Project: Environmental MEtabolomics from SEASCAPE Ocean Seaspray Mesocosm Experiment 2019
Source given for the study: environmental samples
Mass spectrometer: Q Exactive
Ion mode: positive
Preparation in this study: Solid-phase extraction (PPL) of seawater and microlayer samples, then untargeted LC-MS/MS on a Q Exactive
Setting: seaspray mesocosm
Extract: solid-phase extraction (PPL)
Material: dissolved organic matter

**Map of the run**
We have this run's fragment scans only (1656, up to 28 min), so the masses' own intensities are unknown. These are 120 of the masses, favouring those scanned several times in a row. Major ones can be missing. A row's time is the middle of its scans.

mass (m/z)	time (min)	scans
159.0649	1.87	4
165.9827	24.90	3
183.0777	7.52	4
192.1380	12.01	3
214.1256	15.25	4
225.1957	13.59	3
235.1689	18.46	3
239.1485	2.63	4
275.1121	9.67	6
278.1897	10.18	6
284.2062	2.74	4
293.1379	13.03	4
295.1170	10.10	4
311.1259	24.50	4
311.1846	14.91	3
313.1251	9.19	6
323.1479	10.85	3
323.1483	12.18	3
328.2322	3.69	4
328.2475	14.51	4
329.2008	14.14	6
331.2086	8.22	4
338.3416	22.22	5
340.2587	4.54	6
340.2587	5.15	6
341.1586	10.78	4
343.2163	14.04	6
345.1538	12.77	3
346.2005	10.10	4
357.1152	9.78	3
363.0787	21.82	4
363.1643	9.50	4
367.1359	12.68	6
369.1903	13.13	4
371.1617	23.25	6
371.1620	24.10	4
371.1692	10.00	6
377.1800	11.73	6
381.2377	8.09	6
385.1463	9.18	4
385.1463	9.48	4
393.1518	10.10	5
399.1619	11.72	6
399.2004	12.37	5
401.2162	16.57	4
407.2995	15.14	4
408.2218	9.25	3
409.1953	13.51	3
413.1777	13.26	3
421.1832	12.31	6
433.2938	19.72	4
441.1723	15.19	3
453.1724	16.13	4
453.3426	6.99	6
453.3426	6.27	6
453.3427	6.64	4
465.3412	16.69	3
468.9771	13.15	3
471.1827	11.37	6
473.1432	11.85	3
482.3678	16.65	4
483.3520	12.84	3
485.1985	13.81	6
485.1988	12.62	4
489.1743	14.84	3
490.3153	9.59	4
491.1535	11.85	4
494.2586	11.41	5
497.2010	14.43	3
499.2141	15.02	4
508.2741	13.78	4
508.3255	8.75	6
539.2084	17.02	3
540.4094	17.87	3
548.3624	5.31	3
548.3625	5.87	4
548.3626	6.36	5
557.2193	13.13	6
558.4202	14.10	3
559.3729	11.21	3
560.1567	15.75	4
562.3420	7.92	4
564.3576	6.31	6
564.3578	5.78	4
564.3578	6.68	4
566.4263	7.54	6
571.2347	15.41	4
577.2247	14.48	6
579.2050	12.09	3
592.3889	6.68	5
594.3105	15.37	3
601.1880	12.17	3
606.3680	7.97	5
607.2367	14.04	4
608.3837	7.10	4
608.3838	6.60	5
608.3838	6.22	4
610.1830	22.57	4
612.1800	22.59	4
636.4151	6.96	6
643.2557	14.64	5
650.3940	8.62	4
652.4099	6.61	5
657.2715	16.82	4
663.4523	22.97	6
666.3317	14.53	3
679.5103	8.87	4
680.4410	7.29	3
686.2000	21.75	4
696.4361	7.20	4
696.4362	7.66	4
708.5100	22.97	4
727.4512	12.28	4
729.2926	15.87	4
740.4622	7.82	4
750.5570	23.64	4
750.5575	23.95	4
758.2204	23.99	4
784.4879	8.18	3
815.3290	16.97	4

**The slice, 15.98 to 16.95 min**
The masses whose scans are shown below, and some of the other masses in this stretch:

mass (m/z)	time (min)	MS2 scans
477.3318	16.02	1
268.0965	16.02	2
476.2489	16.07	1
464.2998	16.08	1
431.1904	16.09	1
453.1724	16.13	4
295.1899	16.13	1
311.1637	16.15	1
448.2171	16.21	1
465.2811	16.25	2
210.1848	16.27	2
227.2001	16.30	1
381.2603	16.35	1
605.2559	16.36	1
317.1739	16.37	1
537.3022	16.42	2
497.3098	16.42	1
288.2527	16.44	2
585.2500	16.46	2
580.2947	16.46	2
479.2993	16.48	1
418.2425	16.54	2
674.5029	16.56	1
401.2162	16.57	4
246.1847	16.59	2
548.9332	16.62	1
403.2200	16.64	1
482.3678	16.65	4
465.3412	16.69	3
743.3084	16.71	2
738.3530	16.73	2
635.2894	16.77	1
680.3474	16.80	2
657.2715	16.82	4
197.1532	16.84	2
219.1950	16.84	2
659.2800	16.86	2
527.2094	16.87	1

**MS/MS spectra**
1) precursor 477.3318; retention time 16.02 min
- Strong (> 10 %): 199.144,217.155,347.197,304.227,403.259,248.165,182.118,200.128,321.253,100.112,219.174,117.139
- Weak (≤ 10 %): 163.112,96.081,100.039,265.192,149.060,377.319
C27H45N2O5+; most likely C27H44N2O5 as [M+H]+. No structure assigned. (p = 0.99).
Peak formulas, by exact mass: 96.081 C6H10N+; 100.039 C4H6NO2+; 100.112 C6H14N+; 117.139 C6H17N2+; 149.060 C9H9O2+; 163.112 C11H15O+; 182.118 C10H16NO2+; 199.144 C10H19N2O2+; 200.128 C10H18NO3+; 217.155 C10H21N2O3+; 219.174 C15H23O+; 248.165 C15H22NO2+; 304.227 C19H30NO2+ (loss of C8H15NO3); 321.253 C19H33N2O2+ (loss of C8H12O3); 347.197 C19H27N2O4+ (loss of C8H18O); 403.259 C23H35N2O4+ (loss of C4H10O)
Structure candidates for C27H44N2O5 [M+H]+, most likely first: CC(C)(C)c1cc(CCC(=O)NCCCCCCNC(=O)CCC(=O)O)cc(C(C)(C)C)c1O (in silico): 0.21; none of these: 0.79

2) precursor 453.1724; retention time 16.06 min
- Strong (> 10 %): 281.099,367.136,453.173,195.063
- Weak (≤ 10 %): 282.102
Tentatively CC1CC(=O)OC(C)CC(=O)OC(C)CC(=O)OC(C)CC(=O)OC(C)CC(=O)O1 (C20H30O10, [M+Na]+). (p = 0.51).
Peak formulas, by exact mass: 195.063 C8H12NaO4+; 281.099 C12H18NaO6+ (loss of C8H12O4); 367.136 C16H24NaO8+ (loss of C4H6O2); 453.173 C20H30NaO10+ precursor
Structure candidates for C20H30O10 [M+Na]+, most likely first: CC1CC(=O)OC(C)CC(=O)OC(C)CC(=O)OC(C)CC(=O)OC(C)CC(=O)O1: 0.51; CCC1OC(=O)C(CC)OC(=O)C(CC)OC(=O)C(CC)OC(=O)C(CC)OC1=O: 0.04; none of these: 0.45

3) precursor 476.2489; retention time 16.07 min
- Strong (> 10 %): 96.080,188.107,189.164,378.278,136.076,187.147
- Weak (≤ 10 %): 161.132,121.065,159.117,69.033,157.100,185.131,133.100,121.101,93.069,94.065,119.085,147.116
By mass alone: 161.132 C12H17+, 159.117 C12H15+, 157.100 C12H13+, 147.116 C11H15+, 136.076 C8H10NO+, 121.101 C9H13+, 121.065 C8H9O+, 119.085 C9H11+, 96.080 C6H10N+, 94.065 C6H8N+, 69.033 C4H5O+.

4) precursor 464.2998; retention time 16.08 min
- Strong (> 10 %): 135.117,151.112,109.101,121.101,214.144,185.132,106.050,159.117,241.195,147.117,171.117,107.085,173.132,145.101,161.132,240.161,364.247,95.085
Composition C26H42NO6+; not identified further. (p = 1.00).
Peak formulas, by exact mass: 95.085 C7H11+; 106.050 C3H8NO3+; 107.085 C8H11+; 109.101 C8H13+; 121.101 C9H13+; 135.117 C10H15+; 145.101 C11H13+; 147.117 C11H15+; 151.112 C10H15O+; 159.117 C12H15+; 161.132 C12H17+; 171.117 C13H15+; 173.132 C13H17+; 185.132 C14H17+; 214.144 C11H20NO3+; 241.195 C18H25+; 364.247 C21H34NO4+ (loss of C5H8O2)

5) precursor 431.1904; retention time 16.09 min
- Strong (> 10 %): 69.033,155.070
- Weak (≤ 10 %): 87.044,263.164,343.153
Comes out with scan 2, and the two masses fit one molecule, C20H30O10, as [M+Na]+ there and [M+H]+ here. The ion is then C20H31O10+.
Peak formulas, by exact mass: 69.033 C4H5O+; 87.044 C4H7O2+; 155.070 C8H11O3+

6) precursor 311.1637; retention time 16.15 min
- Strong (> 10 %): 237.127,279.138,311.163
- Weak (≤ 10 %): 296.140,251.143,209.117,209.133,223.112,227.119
Composition C20H23O3+; not identified further. (p = 1.00).
Peak formulas, by exact mass: 209.117 C12H17O3+ (loss of C8H6); 237.127 C17H17O+ (loss of C3H6O2); 251.143 C18H19O+ (loss of C2H4O2); 279.138 C19H19O2+ (loss of CH4O); 311.163 C20H23O3+ precursor

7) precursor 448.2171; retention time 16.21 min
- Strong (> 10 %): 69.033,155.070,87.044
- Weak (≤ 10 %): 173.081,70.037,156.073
Appears at about the same time as scan 2, and the two masses fit one molecule, C20H30O10, as [M+Na]+ there and [M+NH4]+ here. That would make the ion C20H34NO10+.
Peak formulas, by exact mass: 69.033 C4H5O+; 87.044 C4H7O2+; 155.070 C8H11O3+

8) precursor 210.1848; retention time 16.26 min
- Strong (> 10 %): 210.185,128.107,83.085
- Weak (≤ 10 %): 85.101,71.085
Composition C13H24NO+; not identified further. (p = 1.00).
Peak formulas, by exact mass: 83.085 C6H11+ (loss of C7H13NO); 128.107 C7H14NO+ (loss of C6H10); 210.185 C13H24NO+ precursor

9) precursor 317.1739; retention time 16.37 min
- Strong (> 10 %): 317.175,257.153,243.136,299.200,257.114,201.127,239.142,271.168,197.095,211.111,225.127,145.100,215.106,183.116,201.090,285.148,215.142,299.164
Composition C19H25O4+; not identified further. (p = 1.00).
Peak formulas, by exact mass: 145.100 C11H13+ (loss of C8H12O4); 183.116 C14H15+ (loss of C5H10O4); 197.095 C14H13O+ (loss of C5H12O3); 201.090 C13H13O2+ (loss of C6H12O2); 201.127 C14H17O+ (loss of C5H8O3); 211.111 C15H15O+ (loss of C4H10O3); 215.106 C14H15O2+ (loss of C5H10O2); 215.142 C15H19O+ (loss of C4H6O3); 225.127 C16H17O+ (loss of C3H8O3); 239.142 C17H19O+ (loss of C2H6O3); 257.153 C17H21O2+ (loss of C2H4O2); 271.168 C18H23O2+ (loss of CH2O2); 285.148 C18H21O3+ (loss of CH4O); 299.164 C19H23O3+ (loss of H2O); 317.175 C19H25O4+ precursor

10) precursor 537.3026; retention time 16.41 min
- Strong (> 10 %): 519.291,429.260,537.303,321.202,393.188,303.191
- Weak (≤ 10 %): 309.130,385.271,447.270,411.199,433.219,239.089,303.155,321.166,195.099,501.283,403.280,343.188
C27H46NaO9+; most likely C27H46O9 as [M+Na]+. No structure assigned. (p = 0.99).
Peak formulas, by exact mass: 309.130 C14H22NaO6+; 321.202 C17H30NaO4+; 385.271 C23H38NaO3+ (loss of C4H8O6); 393.188 C19H30NaO7+ (loss of C8H16O2); 429.260 C24H38NaO5+ (loss of C3H8O4); 433.219 C22H34NaO7+ (loss of C5H12O2); 447.270 C24H40NaO6+ (loss of C3H6O3); 519.291 C27H44NaO8+ (loss of H2O); 537.303 C27H46NaO9+ precursor

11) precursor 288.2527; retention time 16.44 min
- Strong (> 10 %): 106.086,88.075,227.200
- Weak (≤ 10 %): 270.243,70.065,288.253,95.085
C16H33NO3, seen as [M+H]+. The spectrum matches Lauryl diethanolamide, CCCCCCCCCCCC(=O)N(CCO)CCO (MSI level 2). Chain, branch and double-bond positions are not determined.
Peak formulas, by exact mass: 70.065 C4H8N+; 88.075 C4H10NO+; 95.085 C7H11+; 106.086 C4H12NO2+ (loss of C12H22O); 227.200 C14H27O2+ (loss of C2H7NO); 270.243 C16H32NO2+ (loss of H2O); 288.253 C16H34NO3+ precursor

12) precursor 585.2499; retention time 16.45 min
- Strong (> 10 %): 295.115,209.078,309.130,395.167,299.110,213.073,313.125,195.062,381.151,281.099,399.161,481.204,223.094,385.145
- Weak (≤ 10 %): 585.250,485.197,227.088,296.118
C26H42NaO13+; most likely C26H42O13 as [M+Na]+. No structure assigned. (p = 0.98). Likely class: Carboxylic acids and derivatives.
Peak formulas, by exact mass: 195.062 C8H12NaO4+; 209.078 C9H14NaO4+; 213.073 C8H14NaO5+; 223.094 C10H16NaO4+; 227.088 C9H16NaO5+; 281.099 C12H18NaO6+; 295.115 C13H20NaO6+; 299.110 C12H20NaO7+; 309.130 C14H22NaO6+; 313.125 C13H22NaO7+; 381.151 C17H26NaO8+; 385.145 C16H26NaO9+; 395.167 C18H28NaO8+ (loss of C8H14O5); 399.161 C17H28NaO9+ (loss of C9H14O4); 485.197 C21H34NaO11+ (loss of C5H8O2); 585.250 C26H42NaO13+ precursor

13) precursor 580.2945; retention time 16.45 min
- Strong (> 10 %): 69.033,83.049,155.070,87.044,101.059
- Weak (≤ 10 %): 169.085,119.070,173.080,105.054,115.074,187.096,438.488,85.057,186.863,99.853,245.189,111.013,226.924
Appears at about the same time as scan 12, and the two masses fit one molecule, C26H42O13, as [M+Na]+ there and [M+NH4]+ here. So this ion is probably C26H46NO13+.
Peak formulas, by exact mass: 69.033 C4H5O+; 83.049 C5H7O+; 87.044 C4H7O2+; 101.059 C5H9O2+; 105.054 C4H9O3+; 115.074 C6H11O2+; 119.070 C5H11O3+; 155.070 C8H11O3+; 169.085 C9H13O3+; 173.080 C8H13O4+

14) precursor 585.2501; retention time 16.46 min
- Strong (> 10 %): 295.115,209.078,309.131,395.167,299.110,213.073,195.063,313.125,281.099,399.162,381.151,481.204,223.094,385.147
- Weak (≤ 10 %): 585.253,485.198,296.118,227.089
C26H42NaO13+; most likely C26H42O13 as [M+Na]+. No structure assigned. (p = 0.98).
Peak formulas, by exact mass: 195.063 C8H12NaO4+; 209.078 C9H14NaO4+; 213.073 C8H14NaO5+; 223.094 C10H16NaO4+; 227.089 C9H16NaO5+; 281.099 C12H18NaO6+; 295.115 C13H20NaO6+; 299.110 C12H20NaO7+; 309.131 C14H22NaO6+; 313.125 C13H22NaO7+; 381.151 C17H26NaO8+; 385.147 C16H26NaO9+; 395.167 C18H28NaO8+ (loss of C8H14O5); 399.162 C17H28NaO9+ (loss of C9H14O4); 481.204 C22H34NaO10+ (loss of C4H8O3); 485.198 C21H34NaO11+ (loss of C5H8O2); 585.253 C26H42NaO13+ precursor

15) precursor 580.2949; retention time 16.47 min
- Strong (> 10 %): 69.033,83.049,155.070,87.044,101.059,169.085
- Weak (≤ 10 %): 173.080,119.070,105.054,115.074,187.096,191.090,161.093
Elutes with scan 12, and together they fit one molecule, C26H42O13, as [M+Na]+ there and [M+NH4]+ here. So this ion is probably C26H46NO13+.
Peak formulas, by exact mass: 69.033 C4H5O+; 83.049 C5H7O+; 87.044 C4H7O2+; 101.059 C5H9O2+; 105.054 C4H9O3+; 115.074 C6H11O2+; 119.070 C5H11O3+; 155.070 C8H11O3+; 169.085 C9H13O3+; 173.080 C8H13O4+

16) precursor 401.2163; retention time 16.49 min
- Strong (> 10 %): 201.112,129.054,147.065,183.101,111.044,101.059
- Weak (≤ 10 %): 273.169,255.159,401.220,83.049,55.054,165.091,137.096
Composition C20H33O8+; not identified further. (p = 1.00). Likely class: Carboxylic acids and derivatives.
Peak formulas, by exact mass: 83.049 C5H7O+; 101.059 C5H9O2+; 111.044 C6H7O2+; 129.054 C6H9O3+; 147.065 C6H11O4+; 183.101 C10H15O3+; 201.112 C10H17O4+; 255.159 C14H23O4+ (loss of C6H10O4); 273.169 C14H25O5+ (loss of C6H8O3); 401.220 C20H33O8+ precursor

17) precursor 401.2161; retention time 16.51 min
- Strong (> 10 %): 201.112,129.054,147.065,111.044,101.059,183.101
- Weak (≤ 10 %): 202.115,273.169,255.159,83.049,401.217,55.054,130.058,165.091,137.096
Composition C20H33O8+; not identified further. (p = 1.00). Likely class: Carboxylic acids and derivatives.
Peak formulas, by exact mass: 83.049 C5H7O+; 101.059 C5H9O2+; 111.044 C6H7O2+; 129.054 C6H9O3+; 147.065 C6H11O4+; 183.101 C10H15O3+; 201.112 C10H17O4+; 255.159 C14H23O4+ (loss of C6H10O4); 273.169 C14H25O5+ (loss of C6H8O3); 401.217 C20H33O8+ precursor

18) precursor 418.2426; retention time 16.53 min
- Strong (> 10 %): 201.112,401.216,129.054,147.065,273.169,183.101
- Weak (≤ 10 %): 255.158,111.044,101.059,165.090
Composition C20H36NO8+; not identified further. (p = 1.00).
Peak formulas, by exact mass: 101.059 C5H9O2+; 111.044 C6H7O2+; 129.054 C6H9O3+; 147.065 C6H11O4+; 183.101 C10H15O3+; 201.112 C10H17O4+; 255.158 C14H23O4+ (loss of C6H13NO4); 273.169 C14H25O5+ (loss of C6H11NO3); 401.216 C20H33O8+ (loss of NH3)

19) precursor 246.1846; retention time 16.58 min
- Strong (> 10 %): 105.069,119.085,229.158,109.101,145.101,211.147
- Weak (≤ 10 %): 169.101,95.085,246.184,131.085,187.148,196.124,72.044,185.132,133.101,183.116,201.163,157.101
Composition C16H24NO+; not identified further. (p = 1.00).
Peak formulas, by exact mass: 72.044 C3H6NO+ (loss of C13H18); 95.085 C7H11+ (loss of C9H13NO); 105.069 C8H9+ (loss of C8H15NO); 109.101 C8H13+ (loss of C8H11NO); 119.085 C9H11+ (loss of C7H13NO); 131.085 C10H11+ (loss of C6H13NO); 145.101 C11H13+ (loss of C5H11NO); 169.101 C13H13+; 187.148 C14H19+ (loss of C2H5NO); 211.147 C16H19+ (loss of H2O + NH3); 229.158 C16H21O+ (loss of NH3); 246.184 C16H24NO+ precursor

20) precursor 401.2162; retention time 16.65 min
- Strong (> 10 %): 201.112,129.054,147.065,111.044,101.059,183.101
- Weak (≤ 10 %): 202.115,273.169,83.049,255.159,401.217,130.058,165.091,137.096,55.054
Composition C20H33O8+; not identified further. (p = 1.00). Likely class: Carboxylic acids and derivatives.
Peak formulas, by exact mass: 83.049 C5H7O+; 101.059 C5H9O2+; 111.044 C6H7O2+; 129.054 C6H9O3+; 147.065 C6H11O4+; 183.101 C10H15O3+; 201.112 C10H17O4+; 255.159 C14H23O4+ (loss of C6H10O4); 273.169 C14H25O5+ (loss of C6H8O3); 401.217 C20H33O8+ precursor

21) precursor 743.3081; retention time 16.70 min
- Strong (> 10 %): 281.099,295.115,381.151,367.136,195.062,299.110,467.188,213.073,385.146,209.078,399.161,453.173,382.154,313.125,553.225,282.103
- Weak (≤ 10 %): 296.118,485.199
C33H52NaO17+; most likely C33H52O17 as [M+Na]+. No structure assigned. (p = 0.99). Likely class: Carboxylic acids and derivatives.
Peak formulas, by exact mass: 195.062 C8H12NaO4+; 209.078 C9H14NaO4+; 213.073 C8H14NaO5+; 281.099 C12H18NaO6+; 295.115 C13H20NaO6+; 299.110 C12H20NaO7+; 313.125 C13H22NaO7+; 367.136 C16H24NaO8+; 381.151 C17H26NaO8+; 385.146 C16H26NaO9+; 399.161 C17H28NaO9+; 453.173 C20H30NaO10+; 467.188 C21H32NaO10+
Structure candidates for C33H52O17 [M+Na]+, most likely first: COC(=O)CC(C)OC(=O)CC(C)OC(=O)CC(C)OC(=O)CC(C)OC(=O)CC(C)OC(=O)CC(C)OC(=O)CC(C)OC(=O)CC(C)O (in silico): 0.16; none of these: 0.84

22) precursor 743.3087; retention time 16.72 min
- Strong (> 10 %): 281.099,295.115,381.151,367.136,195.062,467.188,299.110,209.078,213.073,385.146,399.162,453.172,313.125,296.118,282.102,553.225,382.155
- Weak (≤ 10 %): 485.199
C33H52NaO17+; most likely C33H52O17 as [M+Na]+. No structure assigned. (p = 0.99). Likely class: Carboxylic acids and derivatives.
Peak formulas, by exact mass: 195.062 C8H12NaO4+; 209.078 C9H14NaO4+; 213.073 C8H14NaO5+; 281.099 C12H18NaO6+; 295.115 C13H20NaO6+; 299.110 C12H20NaO7+; 313.125 C13H22NaO7+; 367.136 C16H24NaO8+; 381.151 C17H26NaO8+; 385.146 C16H26NaO9+; 399.162 C17H28NaO9+; 453.172 C20H30NaO10+; 467.188 C21H32NaO10+
Structure candidates for C33H52O17 [M+Na]+, most likely first: COC(=O)CC(C)OC(=O)CC(C)OC(=O)CC(C)OC(=O)CC(C)OC(=O)CC(C)OC(=O)CC(C)OC(=O)CC(C)OC(=O)CC(C)O (in silico): 0.16; none of these: 0.84

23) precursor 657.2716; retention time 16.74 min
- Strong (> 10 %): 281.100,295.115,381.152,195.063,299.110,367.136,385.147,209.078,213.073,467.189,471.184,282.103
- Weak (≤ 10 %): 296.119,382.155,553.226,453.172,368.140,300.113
C29H46NaO15+; most likely C29H46O15 as [M+Na]+. No structure assigned. (p = 0.99). Likely class: Carboxylic acids and derivatives.
Peak formulas, by exact mass: 195.063 C8H12NaO4+; 209.078 C9H14NaO4+; 213.073 C8H14NaO5+; 281.100 C12H18NaO6+; 295.115 C13H20NaO6+; 299.110 C12H20NaO7+; 367.136 C16H24NaO8+; 381.152 C17H26NaO8+; 385.147 C16H26NaO9+; 453.172 C20H30NaO10+; 553.226 C27H37O12+
Structure candidates for C29H46O15 [M+Na]+, most likely first: COC(=O)CC(C)OC(=O)CC(C)OC(=O)CC(C)OC(=O)CC(C)OC(=O)CC(C)OC(=O)CC(C)OC(=O)CC(C)O (in silico): 0.18; none of these: 0.82

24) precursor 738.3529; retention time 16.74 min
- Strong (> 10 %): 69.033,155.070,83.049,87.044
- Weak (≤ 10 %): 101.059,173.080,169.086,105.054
Appears at about the same time as scan 21, and together they fit one molecule, C33H52O17, as [M+Na]+ there and [M+NH4]+ here. So this ion is probably C33H56NO17+.
Peak formulas, by exact mass: 69.033 C4H5O+; 83.049 C5H7O+; 87.044 C4H7O2+; 101.059 C5H9O2+; 155.070 C8H11O3+; 169.086 C9H13O3+; 173.080 C8H13O4+
Structure candidates for C33H52O17 [M+NH4]+, most likely first: COC(=O)CC(C)OC(=O)CC(C)OC(=O)CC(C)OC(=O)CC(C)OC(=O)CC(C)OC(=O)CC(C)OC(=O)CC(C)OC(=O)CC(C)O (in silico): 0.20; none of these: 0.80

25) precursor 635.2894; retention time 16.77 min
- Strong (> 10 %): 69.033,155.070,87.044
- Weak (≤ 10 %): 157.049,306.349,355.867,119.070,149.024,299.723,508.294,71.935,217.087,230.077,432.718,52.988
Appears at about the same time as scan 23, and the two masses fit one molecule, C29H46O15, as [M+Na]+ there and [M+H]+ here. That would make the ion C29H47O15+.
Peak formulas, by exact mass: 69.033 C4H5O+; 87.044 C4H7O2+; 119.070 C5H11O3+; 149.024 C8H5O3+; 155.070 C8H11O3+; 157.049 C7H9O4+

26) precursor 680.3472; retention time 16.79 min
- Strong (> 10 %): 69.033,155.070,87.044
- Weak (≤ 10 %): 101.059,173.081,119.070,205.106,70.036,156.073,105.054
C31H54NO15+; most likely C31H50O15 as [M+NH4]+. No structure assigned. (p = 0.99).
Peak formulas, by exact mass: 69.033 C4H5O+; 87.044 C4H7O2+; 101.059 C5H9O2+; 119.070 C5H11O3+; 155.070 C8H11O3+; 173.081 C8H13O4+
Structure candidates for C31H50O15 [M+NH4]+, most likely first: CCOC(=O)CC(C)OC(=O)CC(C)OC(=O)CC(C)OC(=O)CC(C)OC(=O)CC(C)OC(=O)CC(C)OC(=O)CC(C)OC (in silico): 0.13; CC(O)CC(=O)OC(C)CC(=O)OC(C)CC(=O)OC(C)CC(=O)OC(C)CC(=O)OC(C)CC(=O)OC(C)CC(=O)OC(C)C (in silico): 0.10; none of these: 0.77

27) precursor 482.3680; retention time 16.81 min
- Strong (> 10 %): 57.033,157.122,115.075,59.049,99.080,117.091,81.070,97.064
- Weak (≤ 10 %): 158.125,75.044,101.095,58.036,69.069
C24H52NO8+; most likely C24H48O8 as [M+NH4]+. No structure assigned. (p = 0.89). Likely class: Organooxygen compounds.
Peak formulas, by exact mass: 57.033 C3H5O+; 59.049 C3H7O+; 69.069 C5H9+; 75.044 C3H7O2+; 81.070 C6H9+; 97.064 C6H9O+; 99.080 C6H11O+; 101.095 C6H13O+; 115.075 C6H11O2+; 117.091 C6H13O2+; 157.122 C9H17O2+
Structure candidates for C24H48O8 [M+NH4]+, most likely first: C=CCOCC(C)OCC(C)OCC(C)OCC(C)OCC(C)OCC(C)OCC(C)O (in silico): 0.22; none of these: 0.78

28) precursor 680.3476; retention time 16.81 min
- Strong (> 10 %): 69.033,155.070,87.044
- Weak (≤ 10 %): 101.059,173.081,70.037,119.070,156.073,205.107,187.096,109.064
C31H54NO15+; most likely C31H50O15 as [M+NH4]+. No structure assigned. (p = 0.99).
Peak formulas, by exact mass: 69.033 C4H5O+; 87.044 C4H7O2+; 101.059 C5H9O2+; 155.070 C8H11O3+; 173.081 C8H13O4+
Structure candidates for C31H50O15 [M+NH4]+, most likely first: CCOC(=O)CC(C)OC(=O)CC(C)OC(=O)CC(C)OC(=O)CC(C)OC(=O)CC(C)OC(=O)CC(C)OC(=O)CC(C)OC (in silico): 0.13; CC(O)CC(=O)OC(C)CC(=O)OC(C)CC(=O)OC(C)CC(=O)OC(C)CC(=O)OC(C)CC(=O)OC(C)CC(=O)OC(C)C (in silico): 0.10; none of these: 0.77

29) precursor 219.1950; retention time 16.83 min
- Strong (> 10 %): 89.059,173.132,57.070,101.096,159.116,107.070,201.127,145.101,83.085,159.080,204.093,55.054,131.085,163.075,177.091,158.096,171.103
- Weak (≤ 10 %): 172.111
Composition C12H27O3+; not identified further. (p = 0.93).
Peak formulas, by exact mass: 55.054 C4H7+; 57.070 C4H9+ (loss of C8H18O3); 83.085 C6H11+; 101.096 C6H13O+ (loss of C6H14O2); 107.070 C4H11O3+ (loss of C8H16)
Structure candidates for C12H26O3 [M+H]+, most likely first: 1-[2-(2-butoxyethoxy)ethoxy]butane, CCCCOCCOCCOCCCC: 0.11; none of these: 0.89

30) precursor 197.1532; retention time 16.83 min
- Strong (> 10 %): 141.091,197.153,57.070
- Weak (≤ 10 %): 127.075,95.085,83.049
Composition C12H21O2+; not identified further. (p = 1.00).
Peak formulas, by exact mass: 57.070 C4H9+ (loss of C8H12O2); 141.091 C8H13O2+ (loss of C4H8); 197.153 C12H21O2+ precursor

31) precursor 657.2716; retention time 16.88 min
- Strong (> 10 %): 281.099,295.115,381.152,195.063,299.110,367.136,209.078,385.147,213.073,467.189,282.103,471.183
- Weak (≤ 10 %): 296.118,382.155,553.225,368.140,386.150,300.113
C29H46NaO15+; most likely C29H46O15 as [M+Na]+. No structure assigned. (p = 0.99). Likely class: Carboxylic acids and derivatives.
Peak formulas, by exact mass: 195.063 C8H12NaO4+; 209.078 C9H14NaO4+; 213.073 C8H14NaO5+; 281.099 C12H18NaO6+; 295.115 C13H20NaO6+; 299.110 C12H20NaO7+; 367.136 C16H24NaO8+; 381.152 C17H26NaO8+; 385.147 C16H26NaO9+
Structure candidates for C29H46O15 [M+Na]+, most likely first: COC(=O)CC(C)OC(=O)CC(C)OC(=O)CC(C)OC(=O)CC(C)OC(=O)CC(C)OC(=O)CC(C)OC(=O)CC(C)O (in silico): 0.18; none of these: 0.82

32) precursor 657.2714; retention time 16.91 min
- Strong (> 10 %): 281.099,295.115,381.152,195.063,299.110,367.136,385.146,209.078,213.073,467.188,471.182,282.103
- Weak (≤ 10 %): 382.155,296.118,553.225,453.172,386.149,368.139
C29H46NaO15+; most likely C29H46O15 as [M+Na]+. No structure assigned. (p = 0.99). Likely class: Carboxylic acids and derivatives.
Peak formulas, by exact mass: 195.063 C8H12NaO4+; 209.078 C9H14NaO4+; 213.073 C8H14NaO5+; 281.099 C12H18NaO6+; 295.115 C13H20NaO6+; 299.110 C12H20NaO7+; 367.136 C16H24NaO8+; 381.152 C17H26NaO8+; 385.146 C16H26NaO9+; 453.172 C20H30NaO10+; 467.188 C21H32NaO10+ (loss of C8H14O5); 471.182 C20H32NaO11+ (loss of C9H14O4)
Structure candidates for C29H46O15 [M+Na]+, most likely first: COC(=O)CC(C)OC(=O)CC(C)OC(=O)CC(C)OC(=O)CC(C)OC(=O)CC(C)OC(=O)CC(C)OC(=O)CC(C)O (in silico): 0.18; none of these: 0.82

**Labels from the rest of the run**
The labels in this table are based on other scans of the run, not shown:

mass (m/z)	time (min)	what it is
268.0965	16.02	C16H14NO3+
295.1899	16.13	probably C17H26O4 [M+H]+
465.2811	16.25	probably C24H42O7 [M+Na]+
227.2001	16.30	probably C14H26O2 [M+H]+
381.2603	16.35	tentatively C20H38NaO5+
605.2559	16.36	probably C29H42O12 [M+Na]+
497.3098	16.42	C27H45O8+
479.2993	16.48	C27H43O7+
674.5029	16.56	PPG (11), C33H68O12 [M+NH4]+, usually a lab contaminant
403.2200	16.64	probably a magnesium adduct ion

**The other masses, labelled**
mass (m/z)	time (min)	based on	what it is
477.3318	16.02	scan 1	probably C27H44N2O5 [M+H]+
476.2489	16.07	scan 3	unknown
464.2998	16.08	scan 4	C26H42NO6+
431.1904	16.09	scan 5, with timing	probably [M+H]+ of the molecule that gives 453.1724 (C20H30O10), usually a lab contaminant
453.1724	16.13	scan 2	tentatively CC1CC(=O)OC(C)CC(=O)OC(C)CC(=O)OC(C)CC(=O)OC(C)CC(=O)O1, C20H30O10 [M+Na]+, usually a lab contaminant
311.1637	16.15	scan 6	C20H23O3+
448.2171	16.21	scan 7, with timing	probably [M+NH4]+ of the molecule that gives 453.1724 (C20H30O10), usually a lab contaminant
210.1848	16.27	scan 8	C13H24NO+
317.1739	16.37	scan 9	C19H25O4+
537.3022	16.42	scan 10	probably C27H46O9 [M+Na]+
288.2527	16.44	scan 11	putatively Lauryl diethanolamide or an isomer, C16H33NO3 [M+H]+, usually a lab contaminant
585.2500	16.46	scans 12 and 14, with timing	probably [M+Na]+ of the molecule that gives 580.2947 (C26H42O13)
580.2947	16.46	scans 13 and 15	probably C26H42O13 [M+NH4]+
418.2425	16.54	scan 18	C20H36NO8+
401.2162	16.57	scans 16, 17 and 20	C20H33O8+
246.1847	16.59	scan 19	C16H24NO+
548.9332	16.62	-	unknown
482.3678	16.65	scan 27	probably C24H48O8 [M+NH4]+
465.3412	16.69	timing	probably [M+H]+ of the molecule that gives 482.3678 (C24H48O8)
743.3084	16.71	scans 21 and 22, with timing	probably [M+Na]+ of the molecule that gives 738.3530 (C33H52O17)
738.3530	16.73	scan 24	probably C33H52O17 [M+NH4]+
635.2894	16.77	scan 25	probably C29H46O15 [M+H]+
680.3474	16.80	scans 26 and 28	probably C31H50O15 [M+NH4]+
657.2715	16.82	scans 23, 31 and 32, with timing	probably [M+Na]+ of the molecule that gives 635.2894 (C29H46O15)
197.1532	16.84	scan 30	C12H21O2+
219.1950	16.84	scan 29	C12H27O3+
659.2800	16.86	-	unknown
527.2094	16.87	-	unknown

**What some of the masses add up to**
- At 16.13 min, 3 masses probably come from one molecule, tentatively CC1CC(=O)OC(C)CC(=O)OC(C)CC(=O)OC(C)CC(=O)OC(C)CC(=O)O1 (C20H30O10), usually a lab contaminant: 453.1724 [M+Na]+, 431.1904 [M+H]+ and 448.2171 [M+NH4]+.
- At 16.46 min, 2 masses probably come from one molecule, C26H42O13: 580.2947 [M+NH4]+ and 585.2500 [M+Na]+.
- At 16.65 min, 2 masses probably come from one molecule, C24H48O8: 482.3678 [M+NH4]+ and 465.3412 [M+H]+.
- At 16.73 min, 2 masses probably come from one molecule, C33H52O17: 738.3530 [M+NH4]+ and 743.3084 [M+Na]+.
- At 16.77 min, 2 masses probably come from one molecule, C29H46O15: 635.2894 [M+H]+ and 657.2715 [M+Na]+.